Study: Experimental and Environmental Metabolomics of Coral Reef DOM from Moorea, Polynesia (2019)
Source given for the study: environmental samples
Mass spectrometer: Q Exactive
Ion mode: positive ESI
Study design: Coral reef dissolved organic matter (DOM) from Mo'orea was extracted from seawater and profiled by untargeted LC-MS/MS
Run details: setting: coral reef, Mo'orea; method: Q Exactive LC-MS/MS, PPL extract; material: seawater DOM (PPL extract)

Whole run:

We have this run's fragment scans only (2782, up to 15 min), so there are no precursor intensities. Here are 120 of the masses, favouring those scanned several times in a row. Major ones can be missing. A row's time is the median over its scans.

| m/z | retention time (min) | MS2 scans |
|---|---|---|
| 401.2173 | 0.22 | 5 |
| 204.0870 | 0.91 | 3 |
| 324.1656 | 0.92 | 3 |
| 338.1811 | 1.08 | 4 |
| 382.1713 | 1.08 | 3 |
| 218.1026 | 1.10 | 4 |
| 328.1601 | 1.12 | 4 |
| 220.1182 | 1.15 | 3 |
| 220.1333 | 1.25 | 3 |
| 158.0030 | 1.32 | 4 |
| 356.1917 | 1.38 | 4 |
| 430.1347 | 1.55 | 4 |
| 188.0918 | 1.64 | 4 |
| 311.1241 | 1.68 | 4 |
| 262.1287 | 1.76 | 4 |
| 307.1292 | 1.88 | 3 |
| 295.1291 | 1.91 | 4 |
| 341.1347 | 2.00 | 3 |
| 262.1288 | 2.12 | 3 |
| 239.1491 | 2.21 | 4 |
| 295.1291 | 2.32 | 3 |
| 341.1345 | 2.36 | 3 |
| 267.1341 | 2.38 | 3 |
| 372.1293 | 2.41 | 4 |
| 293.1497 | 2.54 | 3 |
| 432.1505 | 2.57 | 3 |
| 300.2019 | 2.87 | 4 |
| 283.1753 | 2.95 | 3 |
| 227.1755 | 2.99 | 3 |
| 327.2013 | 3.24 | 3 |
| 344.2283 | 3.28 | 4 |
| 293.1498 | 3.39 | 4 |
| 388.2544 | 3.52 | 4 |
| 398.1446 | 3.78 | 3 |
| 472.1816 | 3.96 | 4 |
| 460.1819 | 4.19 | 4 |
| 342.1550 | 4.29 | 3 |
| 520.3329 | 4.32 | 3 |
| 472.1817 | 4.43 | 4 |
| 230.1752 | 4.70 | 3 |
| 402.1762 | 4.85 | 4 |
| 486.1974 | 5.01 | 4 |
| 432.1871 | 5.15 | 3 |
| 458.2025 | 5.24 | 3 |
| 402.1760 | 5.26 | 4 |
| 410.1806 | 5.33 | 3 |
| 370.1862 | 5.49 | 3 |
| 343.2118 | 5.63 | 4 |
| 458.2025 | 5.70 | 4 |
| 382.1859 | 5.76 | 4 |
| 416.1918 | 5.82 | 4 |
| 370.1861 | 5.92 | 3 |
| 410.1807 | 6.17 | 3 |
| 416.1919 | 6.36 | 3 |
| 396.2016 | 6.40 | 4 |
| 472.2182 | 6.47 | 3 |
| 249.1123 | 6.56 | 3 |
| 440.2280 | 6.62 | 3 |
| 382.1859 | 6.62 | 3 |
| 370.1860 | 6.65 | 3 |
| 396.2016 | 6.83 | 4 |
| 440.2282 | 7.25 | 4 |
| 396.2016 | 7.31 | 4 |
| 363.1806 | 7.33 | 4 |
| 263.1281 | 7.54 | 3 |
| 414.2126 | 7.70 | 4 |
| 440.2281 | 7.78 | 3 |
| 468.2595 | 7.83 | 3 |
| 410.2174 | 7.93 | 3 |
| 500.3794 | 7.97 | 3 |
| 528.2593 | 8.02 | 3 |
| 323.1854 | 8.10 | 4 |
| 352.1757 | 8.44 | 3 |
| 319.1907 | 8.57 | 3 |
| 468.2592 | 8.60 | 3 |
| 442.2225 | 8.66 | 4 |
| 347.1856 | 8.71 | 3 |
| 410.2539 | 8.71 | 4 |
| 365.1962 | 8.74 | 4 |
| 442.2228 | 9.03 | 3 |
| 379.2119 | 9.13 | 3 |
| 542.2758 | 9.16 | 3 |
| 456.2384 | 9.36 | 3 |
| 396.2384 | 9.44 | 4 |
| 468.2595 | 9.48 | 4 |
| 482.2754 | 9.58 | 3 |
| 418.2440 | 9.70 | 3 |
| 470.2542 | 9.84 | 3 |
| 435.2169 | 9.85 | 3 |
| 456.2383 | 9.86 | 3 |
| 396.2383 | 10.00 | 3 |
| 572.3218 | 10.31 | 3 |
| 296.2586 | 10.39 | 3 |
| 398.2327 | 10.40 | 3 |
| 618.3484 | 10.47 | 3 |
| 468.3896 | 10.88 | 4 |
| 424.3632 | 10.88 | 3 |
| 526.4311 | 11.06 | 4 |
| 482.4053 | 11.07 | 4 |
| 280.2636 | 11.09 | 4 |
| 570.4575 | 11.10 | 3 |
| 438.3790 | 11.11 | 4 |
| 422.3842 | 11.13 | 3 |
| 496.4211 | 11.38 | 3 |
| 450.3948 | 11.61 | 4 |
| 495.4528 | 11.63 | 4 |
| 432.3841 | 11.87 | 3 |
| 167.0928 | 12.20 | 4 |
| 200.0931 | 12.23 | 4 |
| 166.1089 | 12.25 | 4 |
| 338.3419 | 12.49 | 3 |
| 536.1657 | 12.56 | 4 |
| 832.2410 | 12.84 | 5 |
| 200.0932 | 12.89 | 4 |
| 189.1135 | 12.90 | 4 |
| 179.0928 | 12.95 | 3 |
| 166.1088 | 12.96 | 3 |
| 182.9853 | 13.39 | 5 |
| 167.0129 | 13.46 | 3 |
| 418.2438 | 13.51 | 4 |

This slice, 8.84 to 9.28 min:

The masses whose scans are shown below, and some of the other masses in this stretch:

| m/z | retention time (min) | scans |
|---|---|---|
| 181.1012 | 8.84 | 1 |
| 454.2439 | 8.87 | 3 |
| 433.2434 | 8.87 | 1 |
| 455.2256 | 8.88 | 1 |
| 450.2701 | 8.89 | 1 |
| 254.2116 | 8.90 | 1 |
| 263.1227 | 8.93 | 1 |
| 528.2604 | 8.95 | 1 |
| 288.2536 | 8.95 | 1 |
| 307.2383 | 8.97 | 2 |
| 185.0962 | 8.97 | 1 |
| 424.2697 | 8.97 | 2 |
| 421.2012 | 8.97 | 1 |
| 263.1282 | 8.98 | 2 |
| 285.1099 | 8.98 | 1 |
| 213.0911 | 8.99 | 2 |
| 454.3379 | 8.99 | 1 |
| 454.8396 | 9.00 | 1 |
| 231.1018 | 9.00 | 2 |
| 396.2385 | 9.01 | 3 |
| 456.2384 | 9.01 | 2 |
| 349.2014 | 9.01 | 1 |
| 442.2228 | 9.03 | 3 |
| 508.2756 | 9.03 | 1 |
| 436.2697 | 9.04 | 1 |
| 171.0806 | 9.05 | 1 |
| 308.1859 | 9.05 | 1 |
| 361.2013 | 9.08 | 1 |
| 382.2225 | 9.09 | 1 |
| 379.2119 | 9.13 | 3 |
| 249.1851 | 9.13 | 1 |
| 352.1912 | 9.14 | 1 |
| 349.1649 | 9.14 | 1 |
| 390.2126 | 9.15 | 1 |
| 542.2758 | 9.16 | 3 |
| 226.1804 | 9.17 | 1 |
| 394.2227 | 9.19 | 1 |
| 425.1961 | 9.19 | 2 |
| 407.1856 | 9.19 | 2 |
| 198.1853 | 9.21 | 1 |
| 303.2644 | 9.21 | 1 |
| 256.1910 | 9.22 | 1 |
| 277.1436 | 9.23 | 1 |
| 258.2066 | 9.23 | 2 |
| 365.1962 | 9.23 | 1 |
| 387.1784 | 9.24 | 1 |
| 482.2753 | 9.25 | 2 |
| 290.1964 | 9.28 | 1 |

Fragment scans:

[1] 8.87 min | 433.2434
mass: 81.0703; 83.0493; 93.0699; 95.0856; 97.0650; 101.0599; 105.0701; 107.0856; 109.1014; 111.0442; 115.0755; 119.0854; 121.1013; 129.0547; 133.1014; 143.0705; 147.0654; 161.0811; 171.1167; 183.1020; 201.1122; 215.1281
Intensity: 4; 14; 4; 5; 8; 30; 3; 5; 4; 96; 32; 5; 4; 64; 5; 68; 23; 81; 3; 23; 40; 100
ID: Likely formula C21H36O9 ([M+H]+, ion C21H37O9+).
Peak assignments: 83.0493: C5H7O+; 93.0699: C7H9+; 95.0856: C7H11+; 97.0650: C6H9O+; 101.0599: C5H9O2+; 107.0856: C8H11+; 109.1014: C8H13+; 111.0442: C6H7O2+; 115.0755: C6H11O2+; 119.0854: C9H11+; 121.1013: C9H13+; 129.0547: C6H9O3+; 133.1014: C10H13+; 143.0705: C7H11O3+; 147.0654: C6H11O4+; 161.0811: C7H13O4+; 183.1020: C10H15O3+; 201.1122: C10H17O4+; 215.1281: C11H19O4+

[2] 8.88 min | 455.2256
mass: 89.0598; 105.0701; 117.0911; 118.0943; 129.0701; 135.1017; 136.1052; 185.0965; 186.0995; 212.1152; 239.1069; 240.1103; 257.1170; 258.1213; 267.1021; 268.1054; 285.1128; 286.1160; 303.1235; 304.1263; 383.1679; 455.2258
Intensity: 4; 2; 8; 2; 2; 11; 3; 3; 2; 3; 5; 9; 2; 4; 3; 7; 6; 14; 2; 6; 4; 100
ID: Comes out with scan 1, and together they fit one molecule, C21H36O9, as [M+H]+ there and [M+Na]+ here. The ion is then C21H36NaO9+.

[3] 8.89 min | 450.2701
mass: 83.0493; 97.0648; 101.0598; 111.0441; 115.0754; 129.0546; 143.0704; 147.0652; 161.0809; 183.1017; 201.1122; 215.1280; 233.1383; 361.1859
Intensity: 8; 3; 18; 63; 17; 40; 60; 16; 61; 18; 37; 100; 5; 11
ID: Comes out with scan 1, and together they fit one molecule, C21H36O9, as [M+H]+ there and [M+NH4]+ here. The ion is then C21H40NO9+.
Peak assignments: 83.0493: C5H7O+; 101.0598: C5H9O2+; 111.0441: C6H7O2+; 115.0754: C6H11O2+; 129.0546: C6H9O3+; 143.0704: C7H11O3+; 147.0652: C6H11O4+; 161.0809: C7H13O4+; 183.1017: C10H15O3+; 201.1122: C10H17O4+; 215.1280: C11H19O4+; 233.1383: C11H21O5+; 361.1859: C17H29O8+ loss of C4H11NO

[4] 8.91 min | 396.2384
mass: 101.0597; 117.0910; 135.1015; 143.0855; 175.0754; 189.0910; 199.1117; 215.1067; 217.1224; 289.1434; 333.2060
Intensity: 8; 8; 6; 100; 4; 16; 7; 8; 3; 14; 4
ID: Likely formula C21H30O6 ([M+NH4]+, ion C21H34NO6+).
Peak assignments: 101.0597: C5H9O2+; 117.0910: C6H13O2+; 135.1015: C6H15O3+; 143.0855: C11H11+; 189.0910: C12H13O2+; 199.1117: C14H15O+; 215.1067: C14H15O2+; 333.2060: C20H29O4+ loss of CH5NO2

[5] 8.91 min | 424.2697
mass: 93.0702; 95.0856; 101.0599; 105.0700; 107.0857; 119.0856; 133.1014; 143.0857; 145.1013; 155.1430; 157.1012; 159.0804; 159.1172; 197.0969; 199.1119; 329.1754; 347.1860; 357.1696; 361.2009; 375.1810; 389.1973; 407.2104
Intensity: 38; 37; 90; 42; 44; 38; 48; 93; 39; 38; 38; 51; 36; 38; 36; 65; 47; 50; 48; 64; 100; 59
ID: Composition C23H38NO6+; not identified further.
Peak assignments: 93.0702: C7H9+; 95.0856: C7H11+; 101.0599: C5H9O2+; 105.0700: C8H9+; 107.0857: C8H11+; 119.0856: C9H11+; 133.1014: C10H13+; 143.0857: C11H11+; 145.1013: C11H13+; 155.1430: C10H19O+; 157.1012: C12H13+; 159.0804: C11H11O+; 159.1172: C12H15+; 197.0969: C14H13O+; 199.1119: C14H15O+; 329.1754: C20H25O4+; 347.1860: C20H27O5+; 361.2009: C21H29O5+

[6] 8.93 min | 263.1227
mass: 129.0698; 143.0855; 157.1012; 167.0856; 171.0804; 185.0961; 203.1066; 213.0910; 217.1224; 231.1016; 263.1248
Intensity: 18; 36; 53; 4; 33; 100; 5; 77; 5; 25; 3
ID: Low-mass fragments fit 157.1012 C12H13+, 143.0855 C11H11+, 129.0698 C10H9+.

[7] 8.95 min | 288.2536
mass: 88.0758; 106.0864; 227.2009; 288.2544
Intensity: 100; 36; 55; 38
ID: Lauryl diethanolamide, C16H33NO3, [M+H]+, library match (level 2). SMILES CCCCCCCCCCCC(=O)N(CCO)CCO Chain isomers are possible.
Peak assignments: 88.0758: C4H10NO+; 106.0864: C4H12NO2+; 227.2009: C14H27O2+ loss of C2H7NO; 288.2544: C16H34NO3+ (precursor)

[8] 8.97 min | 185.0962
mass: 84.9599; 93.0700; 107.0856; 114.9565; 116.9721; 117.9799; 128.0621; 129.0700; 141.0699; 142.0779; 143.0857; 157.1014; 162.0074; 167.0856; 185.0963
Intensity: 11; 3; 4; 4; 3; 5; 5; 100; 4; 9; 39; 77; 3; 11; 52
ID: Composition C13H13O+; not identified further.
Peak assignments: 129.0700: C10H9+ loss of C3H4O; 143.0857: C11H11+ loss of C2H2O; 157.1014: C12H13+ loss of CO; 167.0856: C13H11+ loss of H2O; 185.0963: C13H13O+ (precursor)

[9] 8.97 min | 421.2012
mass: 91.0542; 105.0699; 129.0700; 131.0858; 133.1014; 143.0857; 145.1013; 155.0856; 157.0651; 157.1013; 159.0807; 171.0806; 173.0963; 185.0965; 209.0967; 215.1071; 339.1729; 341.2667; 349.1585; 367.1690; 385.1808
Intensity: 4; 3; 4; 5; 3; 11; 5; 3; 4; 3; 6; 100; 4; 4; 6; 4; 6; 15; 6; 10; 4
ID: Composition C26H29O5+; not identified further.
Peak assignments: 129.0700: C10H9+; 131.0858: C10H11+; 143.0857: C11H11+; 145.1013: C11H13+; 159.0807: C11H11O+; 171.0806: C12H11O+; 173.0963: C12H13O+; 185.0965: C13H13O+; 209.0967: C15H13O+; 215.1071: C14H15O2+; 349.1585: C26H21O+; 367.1690: C26H23O2+ loss of 3 H2O

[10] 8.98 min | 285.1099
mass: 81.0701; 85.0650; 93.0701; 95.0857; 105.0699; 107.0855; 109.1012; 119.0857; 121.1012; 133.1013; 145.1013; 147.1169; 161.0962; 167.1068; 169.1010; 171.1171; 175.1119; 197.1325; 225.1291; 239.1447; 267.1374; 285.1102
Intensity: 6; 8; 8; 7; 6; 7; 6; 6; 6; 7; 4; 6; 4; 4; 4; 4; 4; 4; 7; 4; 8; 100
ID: Likely formula C15H18O4 ([M+Na]+, ion C15H18NaO4+). This ion alone may not settle the call.
Peak assignments: 81.0701: C6H9+; 85.0650: C5H9O+; 93.0701: C7H9+; 95.0857: C7H11+; 105.0699: C8H9+; 107.0855: C8H11+; 109.1012: C8H13+; 119.0857: C9H11+; 121.1012: C9H13+; 133.1013: C10H13+; 145.1013: C11H13+; 147.1169: C11H15+; 161.0962: C11H13O+; 167.1068: C10H15O2+; 169.1010: C13H13+; 171.1171: C13H15+; 175.1119: C12H15O+; 285.1102: C15H18NaO4+ (precursor)

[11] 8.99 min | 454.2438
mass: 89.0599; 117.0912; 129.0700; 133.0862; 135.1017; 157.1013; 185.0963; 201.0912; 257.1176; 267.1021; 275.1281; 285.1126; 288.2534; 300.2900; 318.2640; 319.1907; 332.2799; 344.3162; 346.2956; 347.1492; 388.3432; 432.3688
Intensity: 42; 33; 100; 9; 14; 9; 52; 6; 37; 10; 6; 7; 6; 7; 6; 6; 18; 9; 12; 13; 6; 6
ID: Likely formula C23H32O8 ([M+NH4]+, ion C23H36NO8+).
Peak assignments: 89.0599: C4H9O2+; 117.0912: C6H13O2+; 129.0700: C10H9+; 133.0862: C6H13O3+; 135.1017: C6H15O3+; 157.1013: C12H13+; 185.0963: C13H13O+; 201.0912: C13H13O2+; 275.1281: C16H19O4+; 319.1907: C19H27O4+

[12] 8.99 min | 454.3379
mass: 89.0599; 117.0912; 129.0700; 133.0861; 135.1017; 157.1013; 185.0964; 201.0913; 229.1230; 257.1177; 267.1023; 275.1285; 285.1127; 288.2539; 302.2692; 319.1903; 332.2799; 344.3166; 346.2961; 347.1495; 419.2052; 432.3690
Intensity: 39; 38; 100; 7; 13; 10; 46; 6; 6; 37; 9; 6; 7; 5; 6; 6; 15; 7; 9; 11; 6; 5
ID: Ion formula probably C22H48NO8+.
Peak assignments: 89.0599: C4H9O2+; 117.0912: C6H13O2+; 129.0700: C10H9+; 133.0861: C6H13O3+; 135.1017: C6H15O3+; 157.1013: C12H13+; 185.0964: C13H13O+; 201.0913: C13H13O2+; 229.1230: C15H17O2+; 288.2539: C16H34NO3+; 302.2692: C17H36NO3+; 332.2799: C18H38NO4+; 344.3166: C20H42NO3+; 346.2961: C19H40NO4+

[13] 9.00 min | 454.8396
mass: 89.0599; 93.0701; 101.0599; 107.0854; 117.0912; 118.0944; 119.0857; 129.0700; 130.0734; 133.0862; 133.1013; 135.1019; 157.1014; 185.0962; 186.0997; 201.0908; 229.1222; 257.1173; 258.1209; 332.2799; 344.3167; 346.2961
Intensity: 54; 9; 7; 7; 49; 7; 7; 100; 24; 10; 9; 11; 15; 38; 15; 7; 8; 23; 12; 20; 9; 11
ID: Low-mass fragments fit 157.1014 C12H13+, 135.1019 C6H15O3+, 133.1013 C10H13+, 133.0862 C6H13O3+, 129.0700 C10H9+, 119.0857 C9H11+, 117.0912 C6H13O2+, 107.0854 C8H11+, 101.0599 C5H9O2+, 93.0701 C7H9+, 89.0599 C4H9O2+. Often a marker: 89.0599 (polyethylene glycol unit); isomers are possible.

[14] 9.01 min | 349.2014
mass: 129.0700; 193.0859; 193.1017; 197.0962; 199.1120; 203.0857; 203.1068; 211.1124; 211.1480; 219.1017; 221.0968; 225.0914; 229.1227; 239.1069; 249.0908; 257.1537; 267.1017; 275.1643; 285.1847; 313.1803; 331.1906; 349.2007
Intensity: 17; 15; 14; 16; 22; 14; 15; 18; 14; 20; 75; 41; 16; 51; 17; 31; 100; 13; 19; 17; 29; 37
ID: Likely formula C20H28O5 ([M+H]+, ion C20H29O5+).
Peak assignments: 129.0700: C10H9+; 193.0859: C11H13O3+; 199.1120: C14H15O+; 203.1068: C13H15O2+; 211.1480: C16H19+; 219.1017: C13H15O3+; 229.1227: C15H17O2+; 257.1537: C17H21O2+ loss of C3H8O3; 275.1643: C17H23O3+ loss of C3H6O2; 285.1847: C19H25O2+ loss of CH2O2 + H2O; 313.1803: C20H25O3+ loss of 2 H2O; 331.1906: C20H27O4+ loss of H2O; 349.2007: C20H29O5+ (precursor)

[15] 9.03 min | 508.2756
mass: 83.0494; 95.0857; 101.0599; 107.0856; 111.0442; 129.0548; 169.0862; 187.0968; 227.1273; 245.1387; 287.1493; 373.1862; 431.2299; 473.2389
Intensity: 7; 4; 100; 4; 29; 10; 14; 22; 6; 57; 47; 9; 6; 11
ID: Likely formula C23H38O11 ([M+NH4]+, ion C23H42NO11+).
Peak assignments: 83.0494: C5H7O+; 101.0599: C5H9O2+; 111.0442: C6H7O2+; 129.0548: C6H9O3+; 169.0862: C9H13O3+; 187.0968: C9H15O4+; 227.1273: C12H19O4+; 245.1387: C12H21O5+; 287.1493: C14H23O6+; 373.1862: C18H29O8+; 473.2389: C23H37O10+ loss of H2O + NH3

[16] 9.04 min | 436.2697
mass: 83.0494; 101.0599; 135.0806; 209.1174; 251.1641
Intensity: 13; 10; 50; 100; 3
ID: Composition C24H38NO6+; not identified further. Class: Benzene and substituted derivatives.
Peak assignments: 83.0494: C5H7O+; 101.0599: C5H9O2+; 135.0806: C9H11O+; 209.1174: C12H17O3+

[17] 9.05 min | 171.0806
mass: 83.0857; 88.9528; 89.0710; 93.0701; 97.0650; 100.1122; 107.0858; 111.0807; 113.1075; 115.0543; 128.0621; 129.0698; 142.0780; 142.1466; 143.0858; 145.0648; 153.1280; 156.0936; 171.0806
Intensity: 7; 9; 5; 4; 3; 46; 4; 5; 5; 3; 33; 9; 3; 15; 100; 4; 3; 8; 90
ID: Composition C12H11O+; not identified further.
Peak assignments: 128.0621: C10H8+•; 129.0698: C10H9+ loss of C2H2O; 143.0858: C11H11+ loss of CO; 145.0648: C10H9O+ loss of C2H2; 171.0806: C12H11O+ (precursor)

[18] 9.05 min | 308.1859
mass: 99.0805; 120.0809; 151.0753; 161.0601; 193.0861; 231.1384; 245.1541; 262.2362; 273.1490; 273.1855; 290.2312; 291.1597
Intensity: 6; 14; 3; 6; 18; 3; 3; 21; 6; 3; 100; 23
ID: Composition C17H26NO4+; not identified further. Some main peaks are unassigned, so the spectrum may be mixed.

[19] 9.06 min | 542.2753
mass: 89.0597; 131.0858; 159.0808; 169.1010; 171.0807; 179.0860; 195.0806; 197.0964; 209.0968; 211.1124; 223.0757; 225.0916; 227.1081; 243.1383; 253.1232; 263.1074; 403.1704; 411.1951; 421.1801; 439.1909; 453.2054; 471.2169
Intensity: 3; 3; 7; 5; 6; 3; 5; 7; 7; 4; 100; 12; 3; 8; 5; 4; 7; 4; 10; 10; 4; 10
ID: Likely formula C30H36O8 ([M+NH4]+, ion C30H40NO8+).
Peak assignments: 159.0808: C11H11O+; 169.1010: C13H13+; 171.0807: C12H11O+; 195.0806: C14H11O+; 197.0964: C14H13O+; 209.0968: C15H13O+; 211.1124: C15H15O+; 223.0757: C15H11O2+; 225.0916: C15H13O2+; 243.1383: C16H19O2+; 253.1232: C17H17O2+; 263.1074: C18H15O2+; 439.1909: C29H27O4+; 471.2169: C30H31O5+

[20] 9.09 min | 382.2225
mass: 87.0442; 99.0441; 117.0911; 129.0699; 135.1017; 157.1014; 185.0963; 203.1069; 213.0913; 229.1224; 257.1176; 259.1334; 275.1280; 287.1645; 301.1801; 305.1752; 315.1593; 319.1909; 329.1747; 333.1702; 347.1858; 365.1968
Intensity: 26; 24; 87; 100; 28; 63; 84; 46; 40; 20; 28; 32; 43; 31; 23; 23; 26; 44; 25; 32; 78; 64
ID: Likely formula C20H28O6 ([M+NH4]+, ion C20H32NO6+).
Peak assignments: 87.0442: C4H7O2+; 99.0441: C5H7O2+; 117.0911: C6H13O2+; 129.0699: C10H9+; 135.1017: C6H15O3+; 157.1014: C12H13+; 185.0963: C13H13O+; 203.1069: C13H15O2+; 287.1645: C18H23O3+; 301.1801: C19H25O3+; 305.1752: C18H25O4+ loss of C2H7NO2; 315.1593: C19H23O4+; 319.1909: C19H27O4+ loss of CH5NO2; 329.1747: C20H25O4+ loss of 2 H2O + NH3; 333.1702: C19H25O5+; 347.1858: C20H27O5+ loss of H2O + NH3; 365.1968: C20H29O6+ loss of NH3

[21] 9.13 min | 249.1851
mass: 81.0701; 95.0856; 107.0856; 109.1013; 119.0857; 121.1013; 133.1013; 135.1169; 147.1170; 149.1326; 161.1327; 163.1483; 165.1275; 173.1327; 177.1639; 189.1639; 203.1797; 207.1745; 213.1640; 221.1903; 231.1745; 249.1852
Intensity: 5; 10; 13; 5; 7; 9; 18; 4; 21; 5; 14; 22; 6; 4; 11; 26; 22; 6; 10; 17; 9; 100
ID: Composition C16H25O2+; not identified further.
Peak assignments: 81.0701: C6H9+; 95.0856: C7H11+; 107.0856: C8H11+; 109.1013: C8H13+; 119.0857: C9H11+; 121.1013: C9H13+; 133.1013: C10H13+; 135.1169: C10H15+; 147.1170: C11H15+; 149.1326: C11H17+; 161.1327: C12H17+ loss of C4H8O2; 163.1483: C12H19+ loss of C4H6O2; 165.1275: C11H17O+ loss of C5H8O; 173.1327: C13H17+ loss of C3H8O2; 177.1639: C13H21+ loss of C3H4O2; 189.1639: C14H21+ loss of C2H4O2; 203.1797: C15H23+ loss of CH2O2; 207.1745: C14H23O+ loss of C2H2O; 213.1640: C16H21+ loss of 2 H2O; 221.1903: C15H25O+ loss of CO; 231.1745: C16H23O+ loss of H2O; 249.1852: C16H25O2+ (precursor)

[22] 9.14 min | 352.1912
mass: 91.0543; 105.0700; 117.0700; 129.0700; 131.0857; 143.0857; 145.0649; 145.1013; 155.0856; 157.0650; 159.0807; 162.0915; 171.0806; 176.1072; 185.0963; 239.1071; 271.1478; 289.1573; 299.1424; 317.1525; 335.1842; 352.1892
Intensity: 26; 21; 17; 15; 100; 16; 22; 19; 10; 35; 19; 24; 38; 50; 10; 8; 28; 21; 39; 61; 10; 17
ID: Composition C22H26NO3+; not identified further.
Peak assignments: 91.0543: C7H7+; 105.0700: C8H9+; 117.0700: C9H9+; 129.0700: C10H9+; 131.0857: C10H11+; 143.0857: C11H11+; 145.0649: C10H9O+; 145.1013: C11H13+; 155.0856: C12H11+; 157.0650: C11H9O+; 159.0807: C11H11O+; 162.0915: C10H12NO+; 171.0806: C12H11O+; 176.1072: C11H14NO+; 185.0963: C13H13O+; 239.1071: C16H15O2+; 271.1478: C21H19+; 299.1424: C22H19O+ loss of 2 H2O + NH3; 352.1892: C22H26NO3+ (precursor)

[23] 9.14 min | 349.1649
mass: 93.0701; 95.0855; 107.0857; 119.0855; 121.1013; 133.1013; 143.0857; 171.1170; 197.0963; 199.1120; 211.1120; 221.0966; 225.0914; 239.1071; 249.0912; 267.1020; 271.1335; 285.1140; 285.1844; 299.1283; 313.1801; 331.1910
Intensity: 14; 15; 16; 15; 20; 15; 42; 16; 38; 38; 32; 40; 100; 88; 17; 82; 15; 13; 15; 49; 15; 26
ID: Ion formula probably C19H25O6+.
Peak assignments: 93.0701: C7H9+; 95.0855: C7H11+; 107.0857: C8H11+; 119.0855: C9H11+; 121.1013: C9H13+; 133.1013: C10H13+; 143.0857: C11H11+; 171.1170: C13H15+; 197.0963: C14H13O+; 199.1120: C14H15O+; 211.1120: C15H15O+; 221.0966: C16H13O+; 239.1071: C16H15O2+; 249.0912: C17H13O2+; 267.1020: C17H15O3+; 271.1335: C17H19O3+ loss of C2H6O3; 299.1283: C18H19O4+

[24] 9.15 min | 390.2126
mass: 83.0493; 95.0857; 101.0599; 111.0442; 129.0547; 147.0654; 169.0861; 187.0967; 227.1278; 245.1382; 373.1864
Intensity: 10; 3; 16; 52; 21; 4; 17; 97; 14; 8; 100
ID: Composition C18H32NO8+; not identified further.
Peak assignments: 83.0493: C5H7O+; 101.0599: C5H9O2+; 111.0442: C6H7O2+; 129.0547: C6H9O3+; 147.0654: C6H11O4+; 169.0861: C9H13O3+; 187.0967: C9H15O4+; 227.1278: C12H19O4+; 245.1382: C12H21O5+; 373.1864: C18H29O8+ loss of NH3

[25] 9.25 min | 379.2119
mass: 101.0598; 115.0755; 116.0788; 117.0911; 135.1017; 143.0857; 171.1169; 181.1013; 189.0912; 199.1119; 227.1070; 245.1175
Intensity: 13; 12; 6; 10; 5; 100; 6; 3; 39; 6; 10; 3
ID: Likely formula C21H30O6 ([M+H]+, ion C21H31O6+).
Peak assignments: 101.0598: C5H9O2+; 115.0755: C6H11O2+; 117.0911: C6H13O2+; 135.1017: C6H15O3+; 143.0857: C11H11+; 171.1169: C13H15+; 189.0912: C12H13O2+; 199.1119: C14H15O+

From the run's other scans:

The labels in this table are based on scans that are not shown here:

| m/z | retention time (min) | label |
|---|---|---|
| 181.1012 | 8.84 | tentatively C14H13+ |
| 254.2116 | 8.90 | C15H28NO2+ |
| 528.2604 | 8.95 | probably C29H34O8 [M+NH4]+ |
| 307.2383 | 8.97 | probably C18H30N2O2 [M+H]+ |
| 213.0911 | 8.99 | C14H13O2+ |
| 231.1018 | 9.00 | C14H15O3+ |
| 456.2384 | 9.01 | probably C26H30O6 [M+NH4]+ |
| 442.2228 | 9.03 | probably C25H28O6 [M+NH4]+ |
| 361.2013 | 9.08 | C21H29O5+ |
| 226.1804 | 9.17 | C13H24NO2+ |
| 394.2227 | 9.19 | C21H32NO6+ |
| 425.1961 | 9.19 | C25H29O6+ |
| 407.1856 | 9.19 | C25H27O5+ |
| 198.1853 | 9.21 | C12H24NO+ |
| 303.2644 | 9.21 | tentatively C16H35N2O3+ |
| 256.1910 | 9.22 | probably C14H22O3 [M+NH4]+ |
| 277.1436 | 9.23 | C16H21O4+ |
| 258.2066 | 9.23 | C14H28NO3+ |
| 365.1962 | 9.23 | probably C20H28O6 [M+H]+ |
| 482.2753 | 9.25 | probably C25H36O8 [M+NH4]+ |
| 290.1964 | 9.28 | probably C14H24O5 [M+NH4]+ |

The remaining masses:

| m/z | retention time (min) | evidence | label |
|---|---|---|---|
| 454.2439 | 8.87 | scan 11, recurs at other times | probably C23H32O8 [M+NH4]+ (perhaps background, or a peak's tail) |
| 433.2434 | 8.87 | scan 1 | probably C21H36O9 [M+H]+ |
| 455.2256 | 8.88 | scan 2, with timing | probably [M+Na]+ of the molecule that gives 433.2434 (C21H36O9) |
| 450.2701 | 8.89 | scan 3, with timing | probably [M+NH4]+ of the molecule that gives 433.2434 (C21H36O9) |
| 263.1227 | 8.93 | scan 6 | unlabelled |
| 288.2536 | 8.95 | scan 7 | putatively Lauryl diethanolamide or an isomer, C16H33NO3 [M+H]+, usually a lab contaminant |
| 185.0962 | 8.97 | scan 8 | C13H13O+ |
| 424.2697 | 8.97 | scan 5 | C23H38NO6+ |
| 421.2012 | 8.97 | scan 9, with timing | probably [M+H-H2O]+ of the molecule that gives 456.2384 (C26H30O6) |
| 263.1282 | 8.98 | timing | probably [M+H]+ of the molecule that gives 285.1099 (C15H18O4) |
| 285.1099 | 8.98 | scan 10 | probably C15H18O4 [M+Na]+ |
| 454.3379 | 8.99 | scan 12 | tentatively C22H48NO8+ |
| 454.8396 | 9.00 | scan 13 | unlabelled |
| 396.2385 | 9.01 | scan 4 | probably C21H30O6 [M+NH4]+ |
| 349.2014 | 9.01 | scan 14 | probably C20H28O5 [M+H]+ |
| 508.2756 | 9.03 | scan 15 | probably C23H38O11 [M+NH4]+ |
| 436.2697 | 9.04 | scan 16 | C24H38NO6+ |
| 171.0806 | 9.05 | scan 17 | C12H11O+ |
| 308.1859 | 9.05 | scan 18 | probably C17H26NO4+ (the spectrum may be mixed) |
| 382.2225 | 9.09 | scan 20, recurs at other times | probably C20H28O6 [M+NH4]+ (perhaps background, or a peak's tail) |
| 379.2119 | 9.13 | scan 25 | probably C21H30O6 [M+H]+ |
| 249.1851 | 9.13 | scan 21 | C16H25O2+ |
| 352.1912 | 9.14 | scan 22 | C22H26NO3+ |
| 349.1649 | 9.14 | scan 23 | tentatively C19H25O6+ |
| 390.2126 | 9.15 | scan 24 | C18H32NO8+ |
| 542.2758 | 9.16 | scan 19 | probably C30H36O8 [M+NH4]+ |
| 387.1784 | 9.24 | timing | probably [M+Na]+ of the molecule that gives 365.1962 (C20H28O6) |

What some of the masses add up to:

- At 8.87 min, 3 masses probably come from one molecule, C21H36O9: 433.2434 [M+H]+, 455.2256 [M+Na]+ and 450.2701 [M+NH4]+.
- At 8.98 min, 2 masses probably come from one molecule, C15H18O4: 285.1099 [M+Na]+ and 263.1282 [M+H]+.
- At 9.01 min, 2 masses probably come from one molecule, C26H30O6: 456.2384 [M+NH4]+ and 421.2012 [M+H-H2O]+.
- At 9.23 min, 2 masses probably come from one molecule, C20H28O6: 365.1962 [M+H]+ and 387.1784 [M+Na]+.